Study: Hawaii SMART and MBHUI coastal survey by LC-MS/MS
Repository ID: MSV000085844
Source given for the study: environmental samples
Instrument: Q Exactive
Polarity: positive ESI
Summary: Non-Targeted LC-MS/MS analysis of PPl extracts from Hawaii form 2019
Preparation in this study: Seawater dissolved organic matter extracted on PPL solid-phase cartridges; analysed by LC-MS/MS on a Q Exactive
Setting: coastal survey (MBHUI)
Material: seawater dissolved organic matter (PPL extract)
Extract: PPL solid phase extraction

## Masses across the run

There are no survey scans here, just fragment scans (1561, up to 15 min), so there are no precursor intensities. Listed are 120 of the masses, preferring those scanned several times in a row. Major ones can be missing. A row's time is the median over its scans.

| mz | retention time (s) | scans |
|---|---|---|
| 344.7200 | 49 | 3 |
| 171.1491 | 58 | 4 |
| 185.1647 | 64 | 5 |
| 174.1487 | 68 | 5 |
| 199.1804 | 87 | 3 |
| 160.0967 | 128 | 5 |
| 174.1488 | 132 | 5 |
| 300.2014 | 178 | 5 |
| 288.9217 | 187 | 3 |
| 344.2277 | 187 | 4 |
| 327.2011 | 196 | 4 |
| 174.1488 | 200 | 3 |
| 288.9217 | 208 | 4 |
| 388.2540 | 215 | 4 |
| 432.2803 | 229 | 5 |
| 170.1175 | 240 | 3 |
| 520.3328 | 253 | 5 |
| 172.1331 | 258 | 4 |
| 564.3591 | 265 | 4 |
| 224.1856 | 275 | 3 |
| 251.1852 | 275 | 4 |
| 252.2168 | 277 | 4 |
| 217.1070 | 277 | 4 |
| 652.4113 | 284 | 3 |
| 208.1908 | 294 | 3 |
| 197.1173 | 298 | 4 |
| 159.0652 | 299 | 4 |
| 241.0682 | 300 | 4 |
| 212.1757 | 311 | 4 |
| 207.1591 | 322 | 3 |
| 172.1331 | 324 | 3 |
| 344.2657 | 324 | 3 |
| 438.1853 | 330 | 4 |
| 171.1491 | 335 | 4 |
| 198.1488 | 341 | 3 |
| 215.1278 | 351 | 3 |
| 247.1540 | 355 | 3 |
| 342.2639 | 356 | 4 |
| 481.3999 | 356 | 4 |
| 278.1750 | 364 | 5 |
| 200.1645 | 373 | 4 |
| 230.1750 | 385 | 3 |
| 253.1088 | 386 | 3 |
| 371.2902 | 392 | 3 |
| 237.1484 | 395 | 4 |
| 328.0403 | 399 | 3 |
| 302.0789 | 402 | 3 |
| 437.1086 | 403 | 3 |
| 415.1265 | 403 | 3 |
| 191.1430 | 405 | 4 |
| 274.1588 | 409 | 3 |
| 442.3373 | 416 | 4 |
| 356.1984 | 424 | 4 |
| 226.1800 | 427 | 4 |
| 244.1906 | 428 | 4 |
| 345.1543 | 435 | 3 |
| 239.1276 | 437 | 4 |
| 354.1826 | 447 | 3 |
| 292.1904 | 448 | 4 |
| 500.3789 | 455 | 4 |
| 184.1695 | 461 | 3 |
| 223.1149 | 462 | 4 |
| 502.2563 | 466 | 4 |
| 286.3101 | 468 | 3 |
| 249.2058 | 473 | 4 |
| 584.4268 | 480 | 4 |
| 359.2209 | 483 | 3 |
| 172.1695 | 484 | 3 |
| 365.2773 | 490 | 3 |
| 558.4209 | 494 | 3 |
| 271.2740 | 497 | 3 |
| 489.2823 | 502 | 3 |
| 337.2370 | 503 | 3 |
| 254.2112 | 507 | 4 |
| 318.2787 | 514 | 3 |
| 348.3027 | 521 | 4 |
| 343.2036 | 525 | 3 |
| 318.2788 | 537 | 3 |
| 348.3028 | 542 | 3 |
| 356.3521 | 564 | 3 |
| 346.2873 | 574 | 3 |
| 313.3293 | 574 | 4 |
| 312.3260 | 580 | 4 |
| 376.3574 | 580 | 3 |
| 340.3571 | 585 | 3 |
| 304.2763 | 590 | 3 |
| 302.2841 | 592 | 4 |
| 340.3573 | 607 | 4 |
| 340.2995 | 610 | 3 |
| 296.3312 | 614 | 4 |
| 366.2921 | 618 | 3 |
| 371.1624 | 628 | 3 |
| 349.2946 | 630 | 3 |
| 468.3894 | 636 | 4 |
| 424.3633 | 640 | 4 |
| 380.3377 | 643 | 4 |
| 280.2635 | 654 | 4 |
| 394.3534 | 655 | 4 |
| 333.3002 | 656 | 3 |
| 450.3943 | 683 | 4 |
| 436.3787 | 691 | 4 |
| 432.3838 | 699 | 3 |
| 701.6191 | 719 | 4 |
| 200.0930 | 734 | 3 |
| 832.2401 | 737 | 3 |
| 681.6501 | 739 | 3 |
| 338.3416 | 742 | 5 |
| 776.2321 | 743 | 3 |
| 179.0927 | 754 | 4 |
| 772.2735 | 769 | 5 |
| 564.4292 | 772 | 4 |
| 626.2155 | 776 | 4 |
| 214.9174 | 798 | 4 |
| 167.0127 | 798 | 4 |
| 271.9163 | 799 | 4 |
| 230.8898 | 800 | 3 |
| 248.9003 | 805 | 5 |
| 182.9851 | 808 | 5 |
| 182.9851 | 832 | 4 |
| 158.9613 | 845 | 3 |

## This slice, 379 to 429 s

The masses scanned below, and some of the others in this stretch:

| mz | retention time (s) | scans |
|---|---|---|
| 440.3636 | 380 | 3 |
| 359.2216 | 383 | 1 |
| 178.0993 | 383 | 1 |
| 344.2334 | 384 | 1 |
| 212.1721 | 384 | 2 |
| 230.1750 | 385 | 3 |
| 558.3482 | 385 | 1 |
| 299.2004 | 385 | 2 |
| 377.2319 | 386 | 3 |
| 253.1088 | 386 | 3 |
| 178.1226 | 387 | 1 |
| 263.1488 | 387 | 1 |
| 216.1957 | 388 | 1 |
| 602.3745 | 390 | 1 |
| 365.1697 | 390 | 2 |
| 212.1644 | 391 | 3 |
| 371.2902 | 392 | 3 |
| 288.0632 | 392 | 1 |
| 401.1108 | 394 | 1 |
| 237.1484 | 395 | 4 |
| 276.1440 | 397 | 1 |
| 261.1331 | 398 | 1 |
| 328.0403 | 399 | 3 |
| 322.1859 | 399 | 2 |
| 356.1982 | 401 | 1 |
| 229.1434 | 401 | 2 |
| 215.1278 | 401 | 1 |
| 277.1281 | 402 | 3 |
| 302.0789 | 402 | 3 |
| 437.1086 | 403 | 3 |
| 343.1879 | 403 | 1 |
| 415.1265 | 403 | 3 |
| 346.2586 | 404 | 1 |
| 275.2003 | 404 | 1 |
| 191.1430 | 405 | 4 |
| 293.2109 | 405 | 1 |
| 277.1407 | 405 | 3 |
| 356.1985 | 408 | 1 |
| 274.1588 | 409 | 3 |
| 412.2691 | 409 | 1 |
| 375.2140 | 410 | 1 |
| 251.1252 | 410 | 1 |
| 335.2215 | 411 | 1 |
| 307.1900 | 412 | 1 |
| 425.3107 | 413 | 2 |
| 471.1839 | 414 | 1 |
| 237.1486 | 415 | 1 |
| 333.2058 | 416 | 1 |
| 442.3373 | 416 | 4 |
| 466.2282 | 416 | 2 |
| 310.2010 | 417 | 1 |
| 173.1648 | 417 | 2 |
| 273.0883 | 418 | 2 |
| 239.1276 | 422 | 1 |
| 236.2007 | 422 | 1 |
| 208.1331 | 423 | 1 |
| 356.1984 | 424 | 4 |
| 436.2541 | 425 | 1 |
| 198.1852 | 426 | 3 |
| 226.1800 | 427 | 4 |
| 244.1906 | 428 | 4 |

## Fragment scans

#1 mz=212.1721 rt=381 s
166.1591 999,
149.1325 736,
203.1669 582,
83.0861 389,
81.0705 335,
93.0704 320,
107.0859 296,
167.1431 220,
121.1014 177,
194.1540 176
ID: No confident formula. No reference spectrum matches.

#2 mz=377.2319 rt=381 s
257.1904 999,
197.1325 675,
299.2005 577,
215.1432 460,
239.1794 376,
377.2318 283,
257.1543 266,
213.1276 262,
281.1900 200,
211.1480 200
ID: The ion is C22H33O5+.
Annotated peaks: m/z 197.1325 C15H17+ (loss of C7H16O5); m/z 211.1480 C16H19+ (loss of C6H14O5); m/z 213.1276 C15H17O+ (loss of C7H16O4); m/z 215.1432 C15H19O+ (loss of C7H14O4); m/z 239.1794 C18H23+ (loss of C4H10O5); m/z 257.1543 C17H21O2+ (loss of C5H12O3); m/z 257.1904 C18H25O+ (loss of C4H8O4); m/z 281.1900 C20H25O+; m/z 299.2005 C20H27O2+ (loss of C2H6O3); m/z 377.2318 C22H33O5+ precursor

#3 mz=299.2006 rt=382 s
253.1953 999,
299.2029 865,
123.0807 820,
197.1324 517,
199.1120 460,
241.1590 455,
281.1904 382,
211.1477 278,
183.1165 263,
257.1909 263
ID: The ion is C20H27O2+.
Annotated peaks: m/z 123.0807 C8H11O+ (loss of C12H16O); m/z 183.1165 C14H15+ (loss of C6H12O2); m/z 197.1324 C15H17+ (loss of C5H10O2); m/z 199.1120 C14H15O+ (loss of C6H12O); m/z 241.1590 C17H21O+ (loss of C3H6O); m/z 253.1953 C19H25+ (loss of CH2O2); m/z 257.1909 C18H25O+ (loss of C2H2O); m/z 281.1904 C20H25O+ (loss of H2O); m/z 299.2029 C20H27O2+ precursor

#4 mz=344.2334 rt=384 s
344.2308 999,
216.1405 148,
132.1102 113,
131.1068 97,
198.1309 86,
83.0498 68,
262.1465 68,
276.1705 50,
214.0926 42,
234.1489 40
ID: Precursor loses C5H8 to 276.1705. Low-mass fragments fit 131.1068 C7H15O2+, 83.0498 C5H7O+. No confident formula. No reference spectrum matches.

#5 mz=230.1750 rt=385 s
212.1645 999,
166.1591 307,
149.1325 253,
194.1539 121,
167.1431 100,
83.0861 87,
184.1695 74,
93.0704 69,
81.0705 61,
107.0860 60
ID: C12H24NO3+; most likely C12H23NO3 as [M+H]+. No structure assigned. Likely class: Fatty Acyls.
Candidates for C12H23NO3 [M+H]+, with the chance of each: 21% 12-amino-12-oxododecanoic acid, NC(=O)CCCCCCCCCCC(=O)O (in silico); 79% other
Annotated peaks: m/z 81.0705 C6H9+ (loss of C6H15NO3); m/z 83.0861 C6H11+ (loss of C6H13NO3); m/z 93.0704 C7H9+; m/z 107.0860 C8H11+; m/z 149.1325 C11H17+; m/z 166.1591 C11H20N+ (loss of CH2O2 + H2O); m/z 167.1431 C11H19O+ (loss of CH5NO2); m/z 184.1695 C11H22NO+ (loss of CH2O2); m/z 194.1539 C12H20NO+ (loss of 2 H2O); m/z 212.1645 C12H22NO2+ (loss of H2O)

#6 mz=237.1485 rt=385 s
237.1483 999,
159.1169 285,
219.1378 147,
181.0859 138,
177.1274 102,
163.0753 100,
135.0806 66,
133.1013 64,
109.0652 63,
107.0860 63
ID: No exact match. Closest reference: parthenolide, C=C1C(=O)OC2C1CCC(C)=CCCC1(C)OC21 ([M+H]+ 249.1485), shifted by -12.0000 (-C). So [M+H]+ of C14H20O3. The link is tentative.
Annotated peaks: m/z 107.0860 C8H11+ (loss of C6H10O3); m/z 109.0652 C7H9O+ (loss of C7H12O2); m/z 133.1013 C10H13+ (loss of C4H8O3); m/z 135.0806 C9H11O+ (loss of C5H10O2); m/z 159.1169 C12H15+ (loss of C2H6O3); m/z 163.0753 C10H11O2+ (loss of C4H10O); m/z 177.1274 C12H17O+ (loss of C2H4O2); m/z 219.1378 C14H19O2+ (loss of H2O); m/z 237.1483 C14H21O3+ precursor

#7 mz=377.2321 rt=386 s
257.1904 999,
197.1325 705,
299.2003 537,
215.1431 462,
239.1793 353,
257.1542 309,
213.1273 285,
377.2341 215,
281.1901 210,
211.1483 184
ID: C22H33O5+; most likely C22H32O5 as [M+H]+. No structure assigned.
Annotated peaks: m/z 197.1325 C15H17+ (loss of C7H16O5); m/z 211.1483 C16H19+ (loss of C6H14O5); m/z 213.1273 C15H17O+ (loss of C7H16O4); m/z 215.1431 C15H19O+ (loss of C7H14O4); m/z 239.1793 C18H23+ (loss of C4H10O5); m/z 257.1542 C17H21O2+ (loss of C5H12O3); m/z 257.1904 C18H25O+ (loss of C4H8O4); m/z 281.1901 C20H25O+; m/z 377.2341 C22H33O5+ precursor

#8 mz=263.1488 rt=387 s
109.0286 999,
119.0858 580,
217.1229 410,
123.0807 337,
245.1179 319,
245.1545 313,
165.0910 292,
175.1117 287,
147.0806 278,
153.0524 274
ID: Best ion formula, uncertain: C12H23O6+.
Annotated peaks: m/z 109.0286 C6H5O2+; m/z 119.0858 C9H11+; m/z 123.0807 C8H11O+; m/z 147.0806 C10H11O+; m/z 165.0910 C10H13O2+

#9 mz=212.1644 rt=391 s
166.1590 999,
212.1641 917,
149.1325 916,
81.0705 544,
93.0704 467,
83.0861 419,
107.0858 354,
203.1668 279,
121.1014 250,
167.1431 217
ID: The ion is C12H22NO2+.
Annotated peaks: m/z 81.0705 C6H9+ (loss of C6H13NO2); m/z 83.0861 C6H11+ (loss of C6H11NO2); m/z 93.0704 C7H9+ (loss of C5H13NO2); m/z 107.0858 C8H11+ (loss of C4H11NO2); m/z 121.1014 C9H13+ (loss of C3H9NO2); m/z 149.1325 C11H17+ (loss of CH5NO2); m/z 166.1590 C11H20N+ (loss of CH2O2); m/z 167.1431 C11H19O+ (loss of CH3NO); m/z 212.1641 C12H22NO2+ precursor

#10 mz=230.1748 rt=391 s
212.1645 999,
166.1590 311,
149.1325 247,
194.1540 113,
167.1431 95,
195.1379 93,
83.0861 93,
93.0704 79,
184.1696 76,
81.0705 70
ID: C12H24NO3+; most likely C12H23NO3 as [M+H]+. No structure assigned. Likely class: Fatty Acyls.
Candidates for C12H23NO3 [M+H]+, with the chance of each: 21% 12-amino-12-oxododecanoic acid, NC(=O)CCCCCCCCCCC(=O)O (in silico); 79% other
Annotated peaks: m/z 81.0705 C6H9+ (loss of C6H15NO3); m/z 83.0861 C6H11+ (loss of C6H13NO3); m/z 93.0704 C7H9+; m/z 149.1325 C11H17+; m/z 166.1590 C11H20N+ (loss of CH2O2 + H2O); m/z 167.1431 C11H19O+ (loss of CH5NO2); m/z 184.1696 C11H22NO+ (loss of CH2O2); m/z 194.1540 C12H20NO+ (loss of 2 H2O); m/z 195.1379 C12H19O2+ (loss of H2O + NH3); m/z 212.1645 C12H22NO2+ (loss of H2O)

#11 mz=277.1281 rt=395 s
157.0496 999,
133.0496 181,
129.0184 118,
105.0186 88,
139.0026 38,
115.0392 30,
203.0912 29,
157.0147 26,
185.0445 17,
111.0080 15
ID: Level 2: Triethyl citrate | C12H20O7 | [M+H]+ | CCOC(=O)CC(O)(CC(=O)OCC)C(=O)OCC. Belongs to Carboxylic acids and derivatives.
Annotated peaks: m/z 105.0186 C3H5O4+ (loss of C9H16O3); m/z 111.0080 C5H3O3+; m/z 115.0392 C5H7O3+ (loss of C7H14O4); m/z 129.0184 C5H5O4+ (loss of C7H16O3); m/z 133.0496 C5H9O4+ (loss of C7H12O3); m/z 157.0496 C7H9O4+ (loss of C5H12O3); m/z 203.0912 C9H15O5+ (loss of C3H6O2)

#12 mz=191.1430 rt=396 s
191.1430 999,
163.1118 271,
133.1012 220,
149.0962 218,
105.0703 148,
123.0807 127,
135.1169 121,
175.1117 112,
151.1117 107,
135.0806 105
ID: The ion is C13H19O+.
Annotated peaks: m/z 105.0703 C8H9+ (loss of C5H10O); m/z 123.0807 C8H11O+ (loss of C5H8); m/z 133.1012 C10H13+ (loss of C3H6O); m/z 135.0806 C9H11O+ (loss of C4H8); m/z 135.1169 C10H15+ (loss of C3H4O); m/z 149.0962 C10H13O+ (loss of C3H6); m/z 151.1117 C10H15O+ (loss of C3H4); m/z 163.1118 C11H15O+ (loss of C2H4); m/z 175.1117 C12H15O+ (loss of CH4); m/z 191.1430 C13H19O+ precursor

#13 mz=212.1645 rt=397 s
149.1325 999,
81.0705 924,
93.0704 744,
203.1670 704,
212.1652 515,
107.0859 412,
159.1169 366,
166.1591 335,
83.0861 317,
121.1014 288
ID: The ion is C12H22NO2+.
Annotated peaks: m/z 81.0705 C6H9+ (loss of C6H13NO2); m/z 83.0861 C6H11+ (loss of C6H11NO2); m/z 93.0704 C7H9+ (loss of C5H13NO2); m/z 107.0859 C8H11+ (loss of C4H11NO2); m/z 121.1014 C9H13+ (loss of C3H9NO2); m/z 149.1325 C11H17+ (loss of CH5NO2); m/z 159.1169 C12H15+ (loss of 2 H2O + NH3); m/z 166.1591 C11H20N+ (loss of CH2O2); m/z 212.1652 C12H22NO2+ precursor

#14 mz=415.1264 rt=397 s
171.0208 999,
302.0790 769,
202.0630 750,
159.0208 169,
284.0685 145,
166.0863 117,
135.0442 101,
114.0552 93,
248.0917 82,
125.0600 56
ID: Low-mass fragments fit 125.0600 C7H9O2+, 114.0552 C5H8NO2+. Ranked ion formulas (unconfirmed): C18H24ClN2O7+ 0.15. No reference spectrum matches.

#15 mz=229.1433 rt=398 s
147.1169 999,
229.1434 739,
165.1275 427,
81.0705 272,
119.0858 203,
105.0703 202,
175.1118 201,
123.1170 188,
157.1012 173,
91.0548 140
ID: Tentative: FA 12:2;O2 (C12H20O4, [M+H]+). (fatty acid).
Annotated peaks: m/z 81.0705 C6H9+ (loss of C6H12O4); m/z 91.0548 C7H7+; m/z 105.0703 C8H9+; m/z 119.0858 C9H11+; m/z 123.1170 C9H15+ (loss of C3H6O4); m/z 147.1169 C11H15+; m/z 157.1012 C12H13+; m/z 165.1275 C11H17O+ (loss of CH2O2 + H2O); m/z 175.1118 C12H15O+ (loss of 3 H2O); m/z 229.1434 C12H21O4+ precursor

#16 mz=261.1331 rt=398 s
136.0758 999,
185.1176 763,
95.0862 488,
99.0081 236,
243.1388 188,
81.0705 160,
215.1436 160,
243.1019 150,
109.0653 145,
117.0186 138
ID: Best ion formula, uncertain: C12H21O6+. The call may need more than this one scan.
Annotated peaks: m/z 81.0705 C6H9+ (loss of C6H12O6); m/z 95.0862 C7H11+ (loss of C5H10O6); m/z 99.0081 C4H3O3+ (loss of C8H18O3); m/z 109.0653 C7H9O+ (loss of C5H12O5); m/z 117.0186 C4H5O4+ (loss of C8H16O2); m/z 185.1176 C10H17O3+ (loss of C2H4O3)

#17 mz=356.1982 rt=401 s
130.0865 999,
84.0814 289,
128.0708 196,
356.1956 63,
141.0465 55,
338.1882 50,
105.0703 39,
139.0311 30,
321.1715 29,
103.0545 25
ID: C19H31ClNO3+; most likely C19H30ClNO3 as [M+H]+. No structure assigned. Likely class: Carboxylic acids and derivatives.
Annotated peaks: m/z 84.0814 C5H10N+; m/z 128.0708 C6H10NO2+; m/z 130.0865 C6H12NO2+; m/z 141.0465 C8H10Cl+; m/z 338.1882 C19H29ClNO2+ (loss of H2O); m/z 356.1956 C19H31ClNO3+ precursor

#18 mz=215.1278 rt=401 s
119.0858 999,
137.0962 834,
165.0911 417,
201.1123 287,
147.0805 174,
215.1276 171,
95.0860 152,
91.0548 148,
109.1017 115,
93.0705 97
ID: C11H19O4+; most likely C11H18O4 as [M+H]+. No structure assigned.
Candidates for C11H18O4 [M+H]+, with the chance of each: 8% 3-cyclohexyl-4-methoxy-4-oxobutanoic acid, COC(=O)C(CC(=O)O)C1CCCCC1; 4% 2-(cyclohexylmethyl)-3-methoxy-3-oxopropanoic acid, COC(=O)C(CC1CCCCC1)C(=O)O; 88% other
Annotated peaks: m/z 91.0548 C7H7+; m/z 93.0705 C7H9+ (loss of C4H10O4); m/z 95.0860 C7H11+ (loss of C4H8O4); m/z 109.1017 C8H13+ (loss of C3H6O4); m/z 119.0858 C9H11+; m/z 137.0962 C9H13O+ (loss of C2H6O3); m/z 147.0805 C10H11O+; m/z 165.0911 C10H13O2+; m/z 201.1123 C10H17O4+ (loss of CH2); m/z 215.1276 C11H19O4+ precursor

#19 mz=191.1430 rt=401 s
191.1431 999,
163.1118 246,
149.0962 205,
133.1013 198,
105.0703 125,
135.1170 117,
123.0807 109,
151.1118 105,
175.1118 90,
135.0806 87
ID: The ion is C13H19O+.
Annotated peaks: m/z 105.0703 C8H9+ (loss of C5H10O); m/z 123.0807 C8H11O+ (loss of C5H8); m/z 133.1013 C10H13+ (loss of C3H6O); m/z 135.0806 C9H11O+ (loss of C4H8); m/z 135.1170 C10H15+ (loss of C3H4O); m/z 149.0962 C10H13O+ (loss of C3H6); m/z 151.1118 C10H15O+ (loss of C3H4); m/z 163.1118 C11H15O+ (loss of C2H4); m/z 175.1118 C12H15O+ (loss of CH4); m/z 191.1431 C13H19O+ precursor

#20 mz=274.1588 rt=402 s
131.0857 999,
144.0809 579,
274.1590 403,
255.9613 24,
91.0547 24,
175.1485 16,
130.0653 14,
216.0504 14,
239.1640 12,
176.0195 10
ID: C20H20N+; most likely C20H19N as [M+H]+. No structure assigned.
Annotated peaks: m/z 131.0857 C10H11+ (loss of C10H9N); m/z 144.0809 C10H10N+ (loss of C10H10); m/z 274.1590 C20H20N+ precursor

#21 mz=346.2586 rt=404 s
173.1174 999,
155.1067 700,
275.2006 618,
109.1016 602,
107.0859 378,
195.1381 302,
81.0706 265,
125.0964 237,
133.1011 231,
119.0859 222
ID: C18H36NO5+; most likely C18H32O5 as [M+NH4]+. No structure assigned. Likely class: Fatty Acyls.
Annotated peaks: m/z 81.0706 C6H9+; m/z 107.0859 C8H11+; m/z 109.1016 C8H13+; m/z 119.0859 C9H11+; m/z 125.0964 C8H13O+; m/z 133.1011 C10H13+; m/z 155.1067 C9H15O2+ (loss of C9H21NO3); m/z 173.1174 C9H17O3+ (loss of C9H19NO2); m/z 275.2006 C18H27O2+

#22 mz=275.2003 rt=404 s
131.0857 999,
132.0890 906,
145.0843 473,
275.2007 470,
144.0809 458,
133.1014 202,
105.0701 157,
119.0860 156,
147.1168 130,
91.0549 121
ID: The ion is C18H27O2+.
Annotated peaks: m/z 91.0549 C7H7+ (loss of C11H20O2); m/z 105.0701 C8H9+ (loss of C10H18O2); m/z 119.0860 C9H11+ (loss of C9H16O2); m/z 131.0857 C10H11+ (loss of C8H16O2); m/z 133.1014 C10H13+ (loss of C8H14O2); m/z 147.1168 C11H15+ (loss of C7H12O2); m/z 275.2007 C18H27O2+ precursor

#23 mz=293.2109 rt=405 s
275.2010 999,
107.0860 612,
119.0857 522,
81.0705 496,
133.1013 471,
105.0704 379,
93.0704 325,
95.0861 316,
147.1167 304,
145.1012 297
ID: Appears at about the same time as scan 21, and together they fit one molecule, C18H32O5, as [M+NH4]+ there and [M+H-2H2O]+ here. The ion is then C18H29O3+.
Annotated peaks: m/z 81.0705 C6H9+; m/z 93.0704 C7H9+; m/z 95.0861 C7H11+ (loss of C11H18O3); m/z 105.0704 C8H9+ (loss of C10H20O3); m/z 107.0860 C8H11+ (loss of C10H18O3); m/z 119.0857 C9H11+ (loss of C9H18O3); m/z 133.1013 C10H13+ (loss of C8H16O3); m/z 145.1012 C11H13+ (loss of C7H16O3); m/z 147.1167 C11H15+ (loss of C7H14O3); m/z 275.2010 C18H27O2+ (loss of H2O)

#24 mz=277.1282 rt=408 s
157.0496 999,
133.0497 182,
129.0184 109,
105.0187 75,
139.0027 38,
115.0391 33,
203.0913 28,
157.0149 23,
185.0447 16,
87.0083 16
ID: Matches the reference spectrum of Triethyl citrate. Formula C12H20O7, ion [M+H]+, structure CCOC(=O)CC(O)(CC(=O)OCC)C(=O)OCC. Compound class: Organic acids and derivatives > Carboxylic acids and derivatives.
Annotated peaks: m/z 87.0083 C3H3O3+ (loss of C9H18O4); m/z 105.0187 C3H5O4+ (loss of C9H16O3); m/z 115.0391 C5H7O3+ (loss of C7H14O4); m/z 129.0184 C5H5O4+ (loss of C7H16O3); m/z 133.0497 C5H9O4+ (loss of C7H12O3); m/z 157.0496 C7H9O4+ (loss of C5H12O3); m/z 203.0913 C9H15O5+ (loss of C3H6O2)

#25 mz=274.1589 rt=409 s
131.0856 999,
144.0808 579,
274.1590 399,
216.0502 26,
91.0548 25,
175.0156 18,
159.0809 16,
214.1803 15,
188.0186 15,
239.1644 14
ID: C20H20N+; most likely C20H19N as [M+H]+. No structure assigned.
Annotated peaks: m/z 131.0856 C10H11+ (loss of C10H9N); m/z 144.0808 C10H10N+ (loss of C10H10); m/z 274.1590 C20H20N+ precursor

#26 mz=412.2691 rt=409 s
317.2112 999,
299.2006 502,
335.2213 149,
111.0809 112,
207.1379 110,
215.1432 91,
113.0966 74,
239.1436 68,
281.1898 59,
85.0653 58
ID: C22H38NO6+; most likely C22H34O6 as [M+NH4]+. No structure assigned.
Annotated peaks: m/z 85.0653 C5H9O+; m/z 111.0809 C7H11O+; m/z 113.0966 C7H13O+; m/z 207.1379 C13H19O2+; m/z 215.1432 C15H19O+; m/z 281.1898 C20H25O+; m/z 299.2006 C20H27O2+; m/z 317.2112 C20H29O3+

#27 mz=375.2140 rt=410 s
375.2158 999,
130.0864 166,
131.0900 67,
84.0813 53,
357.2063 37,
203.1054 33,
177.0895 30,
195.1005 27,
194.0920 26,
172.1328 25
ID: Low-mass fragments fit 130.0864 C6H12NO2+, 84.0813 C5H10N+. Commonly read as 84.0813 (lysine or pipecolate immonium), though other structures fit. No confident formula. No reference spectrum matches.

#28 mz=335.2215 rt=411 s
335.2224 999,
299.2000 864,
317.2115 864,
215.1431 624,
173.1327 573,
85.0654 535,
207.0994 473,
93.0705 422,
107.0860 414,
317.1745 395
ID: The ion is C20H31O4+.
Annotated peaks: m/z 85.0654 C5H9O+; m/z 93.0705 C7H9+; m/z 107.0860 C8H11+; m/z 173.1327 C13H17+ (loss of C7H14O4); m/z 215.1431 C15H19O+ (loss of C5H12O3); m/z 317.2115 C20H29O3+ (loss of H2O); m/z 335.2224 C20H31O4+ precursor

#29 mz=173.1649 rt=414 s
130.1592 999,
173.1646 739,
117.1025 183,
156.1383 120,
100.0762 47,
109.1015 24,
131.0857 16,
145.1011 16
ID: C9H21N2O+; most likely C9H20N2O as [M+H]+. No structure assigned. Likely class: Organic carbonic acids and derivatives.
Candidates for C9H20N2O [M+H]+, with the chance of each: 46% 1,1-dibutylurea, CCCCN(CCCC)C(N)=O; 54% other
Annotated peaks: m/z 100.0762 C5H10NO+ (loss of C4H11N); m/z 117.1025 C5H13N2O+ (loss of C4H8); m/z 130.1592 C8H20N+ (loss of HNCO); m/z 156.1383 C9H18NO+ (loss of NH3); m/z 173.1646 C9H21N2O+ precursor

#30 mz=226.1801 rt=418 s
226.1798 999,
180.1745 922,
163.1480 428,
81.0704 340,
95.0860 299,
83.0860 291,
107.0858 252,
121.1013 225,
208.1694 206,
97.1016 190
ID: The ion is C13H24NO2+.
Candidates, with the chance of each: 9% 13-amino-13-oxotridecanoic acid, NC(=O)CCCCCCCCCCCC(=O)O as [M+H-H2O]+ (in silico); 3% azacyclotetradecane-2,14-dione, O=C1CCCCCCCCCCCC(=O)N1 as [M+H]+; 3% 12-(methylamino)-12-oxododecanoic acid, CNC(=O)CCCCCCCCCCC(=O)O as [M+H-H2O]+; 85% other
Annotated peaks: m/z 81.0704 C6H9+ (loss of C7H15NO2); m/z 83.0860 C6H11+ (loss of C7H13NO2); m/z 95.0860 C7H11+ (loss of C6H13NO2); m/z 97.1016 C7H13+ (loss of C6H11NO2); m/z 107.0858 C8H11+ (loss of C5H13NO2); m/z 121.1013 C9H13+ (loss of C4H11NO2); m/z 163.1480 C12H19+ (loss of CH5NO2); m/z 180.1745 C12H22N+ (loss of CH2O2); m/z 208.1694 C13H22NO+ (loss of H2O); m/z 226.1798 C13H24NO2+ precursor

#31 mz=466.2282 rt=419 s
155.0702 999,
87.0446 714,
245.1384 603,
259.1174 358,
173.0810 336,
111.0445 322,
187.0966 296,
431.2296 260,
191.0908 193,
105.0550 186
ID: C20H36NO11+; most likely C20H32O11 as [M+NH4]+. No structure assigned.
Candidates for C20H32O11 [M+NH4]+, with the chance of each: 34% CC(O)CC(=O)OC(C)CC(=O)OC(C)CC(=O)OC(C)CC(=O)OC(C)CC(=O)O; 66% other
Annotated peaks: m/z 87.0446 C4H7O2+; m/z 105.0550 C4H9O3+; m/z 111.0445 C6H7O2+; m/z 155.0702 C8H11O3+; m/z 173.0810 C8H13O4+; m/z 187.0966 C9H15O4+; m/z 245.1384 C12H21O5+; m/z 259.1174 C12H19O6+

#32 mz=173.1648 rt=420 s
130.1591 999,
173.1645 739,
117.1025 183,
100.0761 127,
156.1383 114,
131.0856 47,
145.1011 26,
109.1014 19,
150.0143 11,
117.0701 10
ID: C9H21N2O+; most likely C9H20N2O as [M+H]+. No structure assigned. Likely class: Organic carbonic acids and derivatives.
Candidates for C9H20N2O [M+H]+, with the chance of each: 46% 1,1-dibutylurea, CCCCN(CCCC)C(N)=O; 54% other
Annotated peaks: m/z 100.0761 C5H10NO+ (loss of C4H11N); m/z 117.1025 C5H13N2O+ (loss of C4H8); m/z 130.1591 C8H20N+ (loss of HNCO); m/z 156.1383 C9H18NO+ (loss of NH3); m/z 173.1645 C9H21N2O+ precursor

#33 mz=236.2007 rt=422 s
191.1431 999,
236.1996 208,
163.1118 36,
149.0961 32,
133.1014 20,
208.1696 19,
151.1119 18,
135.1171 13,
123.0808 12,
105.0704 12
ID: The ion is C15H26NO+.
Annotated peaks: m/z 191.1431 C13H19O+ (loss of C2H7N); m/z 236.1996 C15H26NO+ precursor

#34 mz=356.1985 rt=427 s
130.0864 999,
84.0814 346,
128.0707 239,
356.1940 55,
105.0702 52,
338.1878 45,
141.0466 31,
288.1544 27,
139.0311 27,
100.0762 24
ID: C19H31ClNO3+; most likely C19H30ClNO3 as [M+H]+. No structure assigned. Likely class: Carboxylic acids and derivatives.
Annotated peaks: m/z 84.0814 C5H10N+; m/z 105.0702 C8H9+; m/z 128.0707 C6H10NO2+; m/z 130.0864 C6H12NO2+

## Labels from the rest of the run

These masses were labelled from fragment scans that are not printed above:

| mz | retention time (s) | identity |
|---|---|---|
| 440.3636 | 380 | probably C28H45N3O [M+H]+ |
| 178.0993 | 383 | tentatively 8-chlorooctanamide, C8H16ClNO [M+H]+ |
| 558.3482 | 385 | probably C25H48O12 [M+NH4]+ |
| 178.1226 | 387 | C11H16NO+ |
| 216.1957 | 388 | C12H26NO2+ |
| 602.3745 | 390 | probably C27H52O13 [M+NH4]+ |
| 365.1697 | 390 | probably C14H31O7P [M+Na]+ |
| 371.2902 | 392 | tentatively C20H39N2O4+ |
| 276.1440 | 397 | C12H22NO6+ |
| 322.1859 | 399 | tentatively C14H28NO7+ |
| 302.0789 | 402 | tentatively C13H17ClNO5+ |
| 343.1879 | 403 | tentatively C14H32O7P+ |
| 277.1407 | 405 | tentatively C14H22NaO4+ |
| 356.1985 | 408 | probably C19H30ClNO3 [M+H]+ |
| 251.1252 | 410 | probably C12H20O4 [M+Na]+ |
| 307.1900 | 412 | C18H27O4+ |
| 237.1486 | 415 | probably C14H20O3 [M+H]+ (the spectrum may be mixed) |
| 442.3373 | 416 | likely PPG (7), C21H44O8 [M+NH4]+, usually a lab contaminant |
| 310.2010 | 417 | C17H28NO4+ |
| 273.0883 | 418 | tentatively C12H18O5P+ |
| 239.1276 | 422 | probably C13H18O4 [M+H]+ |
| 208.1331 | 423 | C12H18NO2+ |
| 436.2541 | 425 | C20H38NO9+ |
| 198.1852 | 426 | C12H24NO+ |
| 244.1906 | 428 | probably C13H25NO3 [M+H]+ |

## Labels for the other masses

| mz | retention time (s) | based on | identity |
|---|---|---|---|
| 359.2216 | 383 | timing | probably [M+H-H2O]+ of the molecule that gives 377.2319 (C22H32O5) |
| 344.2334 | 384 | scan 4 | not assigned |
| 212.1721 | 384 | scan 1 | not assigned |
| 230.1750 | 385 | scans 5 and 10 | probably C12H23NO3 [M+H]+ |
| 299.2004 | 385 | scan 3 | C20H27O2+ |
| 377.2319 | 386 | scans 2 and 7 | probably C22H32O5 [M+H]+ |
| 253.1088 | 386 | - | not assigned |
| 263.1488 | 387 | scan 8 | tentatively C12H23O6+ |
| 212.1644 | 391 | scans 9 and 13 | C12H22NO2+ |
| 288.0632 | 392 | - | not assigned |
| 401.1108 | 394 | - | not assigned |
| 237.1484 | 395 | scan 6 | probably C14H20O3 [M+H]+ |
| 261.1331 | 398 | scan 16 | tentatively C12H21O6+ |
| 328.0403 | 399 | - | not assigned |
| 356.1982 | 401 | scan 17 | probably C19H30ClNO3 [M+H]+ |
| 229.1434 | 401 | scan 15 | tentatively FA 12:2;O2 or an isomer, C12H20O4 [M+H]+ |
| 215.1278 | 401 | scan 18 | probably C11H18O4 [M+H]+ |
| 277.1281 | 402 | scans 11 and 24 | putatively Triethyl citrate, C12H20O7 [M+H]+, usually a lab contaminant |
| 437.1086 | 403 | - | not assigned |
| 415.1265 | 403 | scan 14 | not assigned |
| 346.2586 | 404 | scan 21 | probably C18H32O5 [M+NH4]+ |
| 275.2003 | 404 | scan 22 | C18H27O2+ |
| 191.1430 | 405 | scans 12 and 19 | C13H19O+ |
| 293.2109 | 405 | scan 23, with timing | probably [M+H-2H2O]+ of the molecule that gives 346.2586 (C18H32O5) |
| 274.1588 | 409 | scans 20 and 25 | probably C20H19N [M+H]+ |
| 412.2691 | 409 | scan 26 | probably C22H34O6 [M+NH4]+ |
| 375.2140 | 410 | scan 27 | not assigned |
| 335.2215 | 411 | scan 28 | C20H31O4+ |
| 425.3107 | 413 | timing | probably [M+H]+ of the molecule that gives 442.3373 (likely PPG (7)), usually a lab contaminant |
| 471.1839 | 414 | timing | probably [M+Na]+ of the molecule that gives 466.2282 (C20H32O11) |
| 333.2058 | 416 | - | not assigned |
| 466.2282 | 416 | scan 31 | probably C20H32O11 [M+NH4]+ |
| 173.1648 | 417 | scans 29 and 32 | probably C9H20N2O [M+H]+ |
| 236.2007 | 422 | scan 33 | C15H26NO+ |
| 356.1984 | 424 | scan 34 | probably C19H30ClNO3 [M+H]+ |
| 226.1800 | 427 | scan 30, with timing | probably [M+H-H2O]+ of the molecule that gives 244.1906 (C13H25NO3) |

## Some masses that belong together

- At 386 s, 2 masses probably come from one molecule, C22H32O5: 377.2319 [M+H]+ and 359.2216 [M+H-H2O]+.
- At 404 s, 2 masses probably come from one molecule, C18H32O5: 346.2586 [M+NH4]+ and 293.2109 [M+H-2H2O]+.
- At 416 s, 2 masses probably come from one molecule, likely PPG (7) (C21H44O8), usually a lab contaminant: 442.3373 [M+NH4]+ and 425.3107 [M+H]+.
- At 416 s, 2 masses probably come from one molecule, C20H32O11: 466.2282 [M+NH4]+ and 471.1839 [M+Na]+.
- At 428 s, 2 masses probably come from one molecule, C13H25NO3: 244.1906 [M+H]+ and 226.1800 [M+H-H2O]+.